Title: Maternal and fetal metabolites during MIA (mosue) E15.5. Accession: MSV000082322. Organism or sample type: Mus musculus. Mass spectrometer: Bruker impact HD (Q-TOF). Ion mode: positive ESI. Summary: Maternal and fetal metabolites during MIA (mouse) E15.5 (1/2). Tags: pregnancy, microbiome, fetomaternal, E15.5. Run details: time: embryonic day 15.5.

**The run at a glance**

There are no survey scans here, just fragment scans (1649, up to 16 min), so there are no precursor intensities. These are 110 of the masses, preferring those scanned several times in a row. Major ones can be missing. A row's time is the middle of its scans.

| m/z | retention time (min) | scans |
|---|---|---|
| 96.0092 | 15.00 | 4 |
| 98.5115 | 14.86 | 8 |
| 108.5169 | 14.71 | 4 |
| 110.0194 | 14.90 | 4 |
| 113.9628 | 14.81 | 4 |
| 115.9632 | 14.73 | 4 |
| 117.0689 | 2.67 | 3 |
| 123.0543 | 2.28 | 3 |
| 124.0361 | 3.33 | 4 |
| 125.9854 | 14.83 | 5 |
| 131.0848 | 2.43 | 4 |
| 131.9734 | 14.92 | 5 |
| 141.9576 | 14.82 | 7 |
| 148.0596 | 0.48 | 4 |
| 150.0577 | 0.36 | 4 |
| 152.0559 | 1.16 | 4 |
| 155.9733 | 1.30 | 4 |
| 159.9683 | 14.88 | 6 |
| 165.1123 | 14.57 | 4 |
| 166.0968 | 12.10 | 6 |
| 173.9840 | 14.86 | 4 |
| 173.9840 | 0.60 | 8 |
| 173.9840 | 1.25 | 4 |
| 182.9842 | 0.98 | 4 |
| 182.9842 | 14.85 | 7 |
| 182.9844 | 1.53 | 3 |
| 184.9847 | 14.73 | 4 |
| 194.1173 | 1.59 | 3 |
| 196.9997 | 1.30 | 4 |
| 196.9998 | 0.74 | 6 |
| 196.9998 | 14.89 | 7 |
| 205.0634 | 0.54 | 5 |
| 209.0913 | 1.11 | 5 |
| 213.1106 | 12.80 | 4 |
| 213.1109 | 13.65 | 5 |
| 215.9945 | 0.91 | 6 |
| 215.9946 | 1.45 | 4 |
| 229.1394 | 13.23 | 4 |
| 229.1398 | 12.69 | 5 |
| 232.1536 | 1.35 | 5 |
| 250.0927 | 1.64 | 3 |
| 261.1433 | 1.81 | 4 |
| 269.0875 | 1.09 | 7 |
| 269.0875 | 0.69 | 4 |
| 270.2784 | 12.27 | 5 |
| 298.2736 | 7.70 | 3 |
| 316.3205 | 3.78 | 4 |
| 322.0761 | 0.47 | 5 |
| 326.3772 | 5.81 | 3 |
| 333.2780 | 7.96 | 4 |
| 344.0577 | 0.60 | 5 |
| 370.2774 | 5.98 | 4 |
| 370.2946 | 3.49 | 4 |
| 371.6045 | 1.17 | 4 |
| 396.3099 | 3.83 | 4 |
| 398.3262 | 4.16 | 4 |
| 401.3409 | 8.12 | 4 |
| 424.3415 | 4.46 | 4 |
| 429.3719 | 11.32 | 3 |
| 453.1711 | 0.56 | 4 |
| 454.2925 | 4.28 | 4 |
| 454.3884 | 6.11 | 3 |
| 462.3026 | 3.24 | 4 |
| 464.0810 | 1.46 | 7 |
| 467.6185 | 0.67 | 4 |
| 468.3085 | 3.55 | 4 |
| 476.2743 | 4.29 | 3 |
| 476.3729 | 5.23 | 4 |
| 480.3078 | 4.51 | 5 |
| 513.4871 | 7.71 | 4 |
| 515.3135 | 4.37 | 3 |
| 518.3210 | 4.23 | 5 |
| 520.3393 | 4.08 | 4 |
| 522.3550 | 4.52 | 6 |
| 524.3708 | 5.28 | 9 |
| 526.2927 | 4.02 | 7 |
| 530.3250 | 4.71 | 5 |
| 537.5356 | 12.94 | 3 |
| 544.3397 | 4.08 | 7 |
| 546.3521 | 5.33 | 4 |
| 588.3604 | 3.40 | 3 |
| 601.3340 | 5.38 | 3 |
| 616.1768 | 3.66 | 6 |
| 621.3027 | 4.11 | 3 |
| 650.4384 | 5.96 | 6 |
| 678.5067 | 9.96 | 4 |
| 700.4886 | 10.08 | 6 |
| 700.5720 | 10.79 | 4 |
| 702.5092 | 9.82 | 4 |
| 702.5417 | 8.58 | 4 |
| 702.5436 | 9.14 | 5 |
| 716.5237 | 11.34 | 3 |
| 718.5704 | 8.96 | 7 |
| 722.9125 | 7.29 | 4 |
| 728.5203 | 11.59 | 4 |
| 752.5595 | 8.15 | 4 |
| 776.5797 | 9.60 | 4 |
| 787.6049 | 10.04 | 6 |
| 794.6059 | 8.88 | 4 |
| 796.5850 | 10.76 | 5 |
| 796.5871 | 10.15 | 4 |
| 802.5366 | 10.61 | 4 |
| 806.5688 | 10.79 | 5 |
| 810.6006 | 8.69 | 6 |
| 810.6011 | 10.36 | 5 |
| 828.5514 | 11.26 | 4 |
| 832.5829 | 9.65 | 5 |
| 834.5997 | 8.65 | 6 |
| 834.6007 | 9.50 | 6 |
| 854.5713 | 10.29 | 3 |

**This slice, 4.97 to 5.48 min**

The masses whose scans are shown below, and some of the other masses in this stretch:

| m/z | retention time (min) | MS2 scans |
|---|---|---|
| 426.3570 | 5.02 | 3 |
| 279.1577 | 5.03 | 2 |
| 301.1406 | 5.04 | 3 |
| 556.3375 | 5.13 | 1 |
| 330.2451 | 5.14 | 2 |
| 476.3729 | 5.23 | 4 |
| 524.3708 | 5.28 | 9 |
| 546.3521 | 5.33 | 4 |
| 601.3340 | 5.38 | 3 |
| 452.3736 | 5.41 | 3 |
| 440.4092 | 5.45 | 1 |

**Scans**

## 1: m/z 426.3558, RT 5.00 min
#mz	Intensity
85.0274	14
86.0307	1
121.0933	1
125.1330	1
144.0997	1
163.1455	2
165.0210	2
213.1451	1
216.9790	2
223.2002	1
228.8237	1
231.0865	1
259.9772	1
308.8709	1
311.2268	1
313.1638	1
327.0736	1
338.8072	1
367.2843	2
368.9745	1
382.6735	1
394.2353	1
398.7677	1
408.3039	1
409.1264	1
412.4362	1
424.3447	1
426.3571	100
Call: Tentative composition C25H48NO4+.
Annotated peaks:
- 426.3571 C25H48NO4+ (precursor)
- 367.2843 C22H39O4+ (loss of C3H9N)
- 85.0274 C4H5O2+

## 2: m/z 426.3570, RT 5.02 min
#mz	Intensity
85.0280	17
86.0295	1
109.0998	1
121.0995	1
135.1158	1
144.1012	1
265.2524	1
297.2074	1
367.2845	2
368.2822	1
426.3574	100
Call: Composition C25H48NO4+; not identified further.
Annotated peaks:
- 426.3574 C25H48NO4+ (precursor)
- 367.2845 C22H39O4+ (loss of C3H9N)
- 144.1012 C7H14NO2+
- 135.1158 C10H15+
- 109.0998 C8H13+
- 85.0280 C4H5O2+

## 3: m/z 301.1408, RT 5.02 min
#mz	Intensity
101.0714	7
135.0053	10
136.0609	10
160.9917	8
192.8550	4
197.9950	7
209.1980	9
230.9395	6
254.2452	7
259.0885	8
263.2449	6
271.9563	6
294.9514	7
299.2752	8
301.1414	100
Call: Composition C16H22NaO4+; not identified further. Another ion of the same compound would help confirm this.

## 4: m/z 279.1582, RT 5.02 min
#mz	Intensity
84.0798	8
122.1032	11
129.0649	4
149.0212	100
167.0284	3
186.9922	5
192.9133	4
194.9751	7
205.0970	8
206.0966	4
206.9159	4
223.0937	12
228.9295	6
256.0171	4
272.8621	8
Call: Composition C16H23O4+; not identified further. A better scan would help confirm this. Much of the strong signal is not assigned to this ion.

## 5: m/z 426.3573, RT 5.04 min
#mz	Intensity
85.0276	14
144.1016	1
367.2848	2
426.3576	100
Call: Composition C25H48NO4+; not identified further. Likely class: Fatty Acyls.
Annotated peaks:
- 426.3576 C25H48NO4+ (precursor)
- 367.2848 C22H39O4+ (loss of C3H9N)
- 144.1016 C7H14NO2+
- 85.0276 C4H5O2+

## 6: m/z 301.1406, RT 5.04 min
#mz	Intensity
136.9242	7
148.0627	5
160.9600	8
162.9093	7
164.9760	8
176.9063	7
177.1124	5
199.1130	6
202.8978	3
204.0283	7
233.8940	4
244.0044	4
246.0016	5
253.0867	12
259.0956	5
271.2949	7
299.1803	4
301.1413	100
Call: Composition C16H22NaO4+; not identified further. Another ion of the same compound would help confirm this.

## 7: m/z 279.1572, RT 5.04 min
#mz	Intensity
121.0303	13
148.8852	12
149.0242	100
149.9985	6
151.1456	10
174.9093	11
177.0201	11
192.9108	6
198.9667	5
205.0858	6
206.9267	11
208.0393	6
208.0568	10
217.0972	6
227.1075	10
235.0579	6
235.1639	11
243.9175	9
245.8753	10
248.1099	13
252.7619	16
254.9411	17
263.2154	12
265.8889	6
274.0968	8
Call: Composition C16H23O4+; not identified further. A better scan would help confirm this.

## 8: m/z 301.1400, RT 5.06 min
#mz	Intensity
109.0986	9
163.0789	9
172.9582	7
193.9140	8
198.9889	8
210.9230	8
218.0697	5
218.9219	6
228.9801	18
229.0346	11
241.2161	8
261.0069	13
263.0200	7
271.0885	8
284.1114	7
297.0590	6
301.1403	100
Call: Tentative composition C16H22NaO4+. Another ion of the same compound would help confirm this.

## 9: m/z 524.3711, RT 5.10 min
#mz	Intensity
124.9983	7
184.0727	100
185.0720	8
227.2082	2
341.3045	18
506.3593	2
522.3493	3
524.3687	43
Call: Composition C26H55NO7P+; not identified further.
Annotated peaks:
- 524.3687 C26H55NO7P+ (precursor)
- 341.3045 C21H41O3+ (loss of C5H14NO4P)
- 184.0727 C5H15NO4P+
- 124.9983 C2H6O4P+

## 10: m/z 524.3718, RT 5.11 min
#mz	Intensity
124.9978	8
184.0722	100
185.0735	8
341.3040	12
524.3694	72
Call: Composition C26H55NO7P+; not identified further.
Annotated peaks:
- 524.3694 C26H55NO7P+ (precursor)
- 341.3040 C21H41O3+ (loss of C5H14NO4P)
- 184.0722 C5H15NO4P+

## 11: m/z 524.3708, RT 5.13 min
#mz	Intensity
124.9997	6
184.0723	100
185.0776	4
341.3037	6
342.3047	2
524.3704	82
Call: Composition C26H55NO7P+; not identified further.
Annotated peaks:
- 524.3704 C26H55NO7P+ (precursor)
- 341.3037 C21H41O3+ (loss of C5H14NO4P)
- 184.0723 C5H15NO4P+
- 124.9997 C2H6O4P+

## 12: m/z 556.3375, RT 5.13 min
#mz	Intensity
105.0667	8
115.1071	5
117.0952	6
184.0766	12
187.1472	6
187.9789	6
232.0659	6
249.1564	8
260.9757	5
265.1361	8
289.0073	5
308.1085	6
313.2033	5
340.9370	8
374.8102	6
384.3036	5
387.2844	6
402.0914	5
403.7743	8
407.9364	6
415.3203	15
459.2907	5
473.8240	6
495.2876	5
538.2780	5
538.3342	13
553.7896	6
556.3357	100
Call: Tentative composition C29H51NO7P+. A better scan would help confirm this.

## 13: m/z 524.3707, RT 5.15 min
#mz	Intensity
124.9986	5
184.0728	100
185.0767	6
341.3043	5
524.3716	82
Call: Composition C26H55NO7P+; not identified further.
Annotated peaks:
- 524.3716 C26H55NO7P+ (precursor)
- 341.3043 C21H41O3+ (loss of C5H14NO4P)
- 184.0728 C5H15NO4P+
- 124.9986 C2H6O4P+

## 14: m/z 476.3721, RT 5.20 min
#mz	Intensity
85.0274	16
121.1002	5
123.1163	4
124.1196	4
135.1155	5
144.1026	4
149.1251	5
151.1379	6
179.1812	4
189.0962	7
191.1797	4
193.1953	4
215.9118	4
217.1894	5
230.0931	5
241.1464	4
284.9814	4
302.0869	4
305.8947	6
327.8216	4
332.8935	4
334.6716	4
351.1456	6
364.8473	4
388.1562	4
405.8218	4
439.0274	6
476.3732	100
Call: Tentative composition C29H50NO4+.

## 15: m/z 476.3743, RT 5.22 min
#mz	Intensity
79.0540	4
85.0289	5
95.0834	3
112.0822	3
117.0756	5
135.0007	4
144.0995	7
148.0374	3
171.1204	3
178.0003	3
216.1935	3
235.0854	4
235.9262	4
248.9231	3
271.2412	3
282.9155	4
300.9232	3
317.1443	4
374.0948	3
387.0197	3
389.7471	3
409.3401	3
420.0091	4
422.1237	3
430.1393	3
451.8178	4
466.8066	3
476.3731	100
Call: By mass alone: 85.0289 C4H5O2+, 79.0540 C6H7+. No formula scored well. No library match.

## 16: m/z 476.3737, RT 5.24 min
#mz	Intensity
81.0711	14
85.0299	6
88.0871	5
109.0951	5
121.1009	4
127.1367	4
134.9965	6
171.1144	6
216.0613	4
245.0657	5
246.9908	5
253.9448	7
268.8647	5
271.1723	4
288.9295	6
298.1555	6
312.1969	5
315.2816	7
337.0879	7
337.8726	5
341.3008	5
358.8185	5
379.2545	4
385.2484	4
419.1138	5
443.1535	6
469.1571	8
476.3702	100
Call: By mass alone: 121.1009 C9H13+, 88.0871 C3H10N3+. No formula scored well. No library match.

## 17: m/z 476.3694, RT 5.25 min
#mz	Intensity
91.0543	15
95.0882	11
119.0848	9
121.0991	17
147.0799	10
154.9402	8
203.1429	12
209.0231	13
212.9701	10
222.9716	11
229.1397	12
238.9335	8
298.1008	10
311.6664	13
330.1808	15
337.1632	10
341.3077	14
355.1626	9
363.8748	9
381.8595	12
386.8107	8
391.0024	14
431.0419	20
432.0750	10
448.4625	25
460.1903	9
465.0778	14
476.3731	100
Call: By mass alone: 119.0848 C9H11+, 91.0543 C7H7+. Often a marker: 91.0543 (benzyl or tropylium); isomers are possible. No formula scored well. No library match.

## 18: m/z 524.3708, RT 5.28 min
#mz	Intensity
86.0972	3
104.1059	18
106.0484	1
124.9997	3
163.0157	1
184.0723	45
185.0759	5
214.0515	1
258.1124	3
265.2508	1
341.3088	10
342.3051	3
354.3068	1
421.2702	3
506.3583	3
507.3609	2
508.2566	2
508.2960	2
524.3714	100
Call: Level 3: LPC 18:0 | C26H54NO7P | [M+H]+.
Annotated peaks:
- 524.3714 C26H55NO7P+ (precursor)
- 506.3583 C26H53NO6P+ (loss of H2O)
- 421.2702 C21H42O6P+ (loss of C5H13NO)
- 184.0723 C5H15NO4P+
- 124.9997 C2H6O4P+
- 104.1059 C5H14NO+

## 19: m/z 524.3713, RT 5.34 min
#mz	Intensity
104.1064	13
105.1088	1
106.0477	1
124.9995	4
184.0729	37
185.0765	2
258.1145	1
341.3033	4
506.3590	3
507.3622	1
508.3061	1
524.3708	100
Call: [M+H]+ of LPC 18:0, C26H54NO7P (rule-based lipid annotation). The spectrum gives chain length, not branching or attachment site.
Annotated peaks:
- 524.3708 C26H55NO7P+ (precursor)
- 506.3590 C26H53NO6P+ (loss of H2O)
- 341.3033 C21H41O3+ (loss of C5H14NO4P)
- 184.0729 C5H15NO4P+
- 124.9995 C2H6O4P+
- 104.1064 C5H14NO+

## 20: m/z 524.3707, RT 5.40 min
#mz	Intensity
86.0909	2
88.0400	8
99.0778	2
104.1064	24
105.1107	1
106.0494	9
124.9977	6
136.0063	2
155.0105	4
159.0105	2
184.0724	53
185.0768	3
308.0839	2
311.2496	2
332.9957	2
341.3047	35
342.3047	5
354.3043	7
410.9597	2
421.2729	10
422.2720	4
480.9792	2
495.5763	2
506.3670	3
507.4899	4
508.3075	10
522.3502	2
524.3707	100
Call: Fragments are those of a lysophosphatidylcholine. Mass fits LPC 18:0, C26H54NO7P, as [M+H]+. Branching and the place of the chain on the backbone are not determined.
Annotated peaks:
- 524.3707 C26H55NO7P+ (precursor)
- 341.3047 C21H41O3+ (loss of C5H14NO4P)
- 184.0724 C5H15NO4P+
- 155.0105 C3H8O5P+
- 106.0494 C3H8NO3+
- 104.1064 C5H14NO+

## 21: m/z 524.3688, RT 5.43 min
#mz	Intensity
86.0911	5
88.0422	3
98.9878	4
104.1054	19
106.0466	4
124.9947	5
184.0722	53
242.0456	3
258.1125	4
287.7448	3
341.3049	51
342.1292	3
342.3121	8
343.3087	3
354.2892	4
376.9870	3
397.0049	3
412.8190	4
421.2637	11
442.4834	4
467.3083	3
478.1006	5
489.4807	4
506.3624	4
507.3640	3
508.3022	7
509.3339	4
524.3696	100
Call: Fragments are those of a lysophosphatidylcholine. Mass fits LPC 18:0, C26H54NO7P, as [M+H]+.
Annotated peaks:
- 524.3696 C26H55NO7P+ (precursor)
- 467.3083 C23H48O7P+ (loss of C3H7N)
- 342.3121 C24H40N+
- 341.3049 C21H41O3+ (loss of C5H14NO4P)
- 184.0722 C5H15NO4P+

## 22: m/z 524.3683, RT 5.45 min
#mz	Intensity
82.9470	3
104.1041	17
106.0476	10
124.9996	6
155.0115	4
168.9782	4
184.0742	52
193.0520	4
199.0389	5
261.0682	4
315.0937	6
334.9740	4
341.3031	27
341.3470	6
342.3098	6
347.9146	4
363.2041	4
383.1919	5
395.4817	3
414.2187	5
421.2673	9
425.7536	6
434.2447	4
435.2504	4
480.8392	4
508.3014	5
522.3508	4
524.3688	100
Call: Composition C26H55NO7P+; not identified further. Likely class: Glycerophospholipids.
Annotated peaks:
- 524.3688 C26H55NO7P+ (precursor)
- 421.2673 C21H42O6P+ (loss of C5H13NO)
- 341.3031 C21H41O3+ (loss of C5H14NO4P)
- 124.9996 C2H6O4P+

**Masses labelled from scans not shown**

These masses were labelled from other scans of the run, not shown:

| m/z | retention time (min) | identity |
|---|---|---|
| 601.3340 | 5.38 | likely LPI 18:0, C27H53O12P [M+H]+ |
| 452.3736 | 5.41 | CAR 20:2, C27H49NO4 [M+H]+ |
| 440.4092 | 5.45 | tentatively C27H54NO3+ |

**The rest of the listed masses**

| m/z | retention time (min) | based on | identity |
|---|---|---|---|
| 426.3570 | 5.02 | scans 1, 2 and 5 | tentatively C25H48NO4+ |
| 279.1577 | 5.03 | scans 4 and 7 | probably C16H23O4+ (the spectrum may be mixed) |
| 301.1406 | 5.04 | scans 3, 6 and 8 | probably C16H22NaO4+ |
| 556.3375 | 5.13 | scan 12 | tentatively C29H51NO7P+ |
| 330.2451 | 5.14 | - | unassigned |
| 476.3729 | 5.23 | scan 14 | tentatively C29H50NO4+ |
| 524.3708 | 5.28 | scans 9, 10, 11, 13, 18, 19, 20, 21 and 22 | LPC 18:0, C26H54NO7P [M+H]+ |
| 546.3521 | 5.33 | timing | probably [M+Na]+ of the molecule that gives 524.3708 (LPC 18:0) |

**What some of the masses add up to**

- At 5.28 min, 2 masses probably come from one molecule, LPC 18:0 (C26H54NO7P): 524.3708 [M+H]+ and 546.3521 [M+Na]+.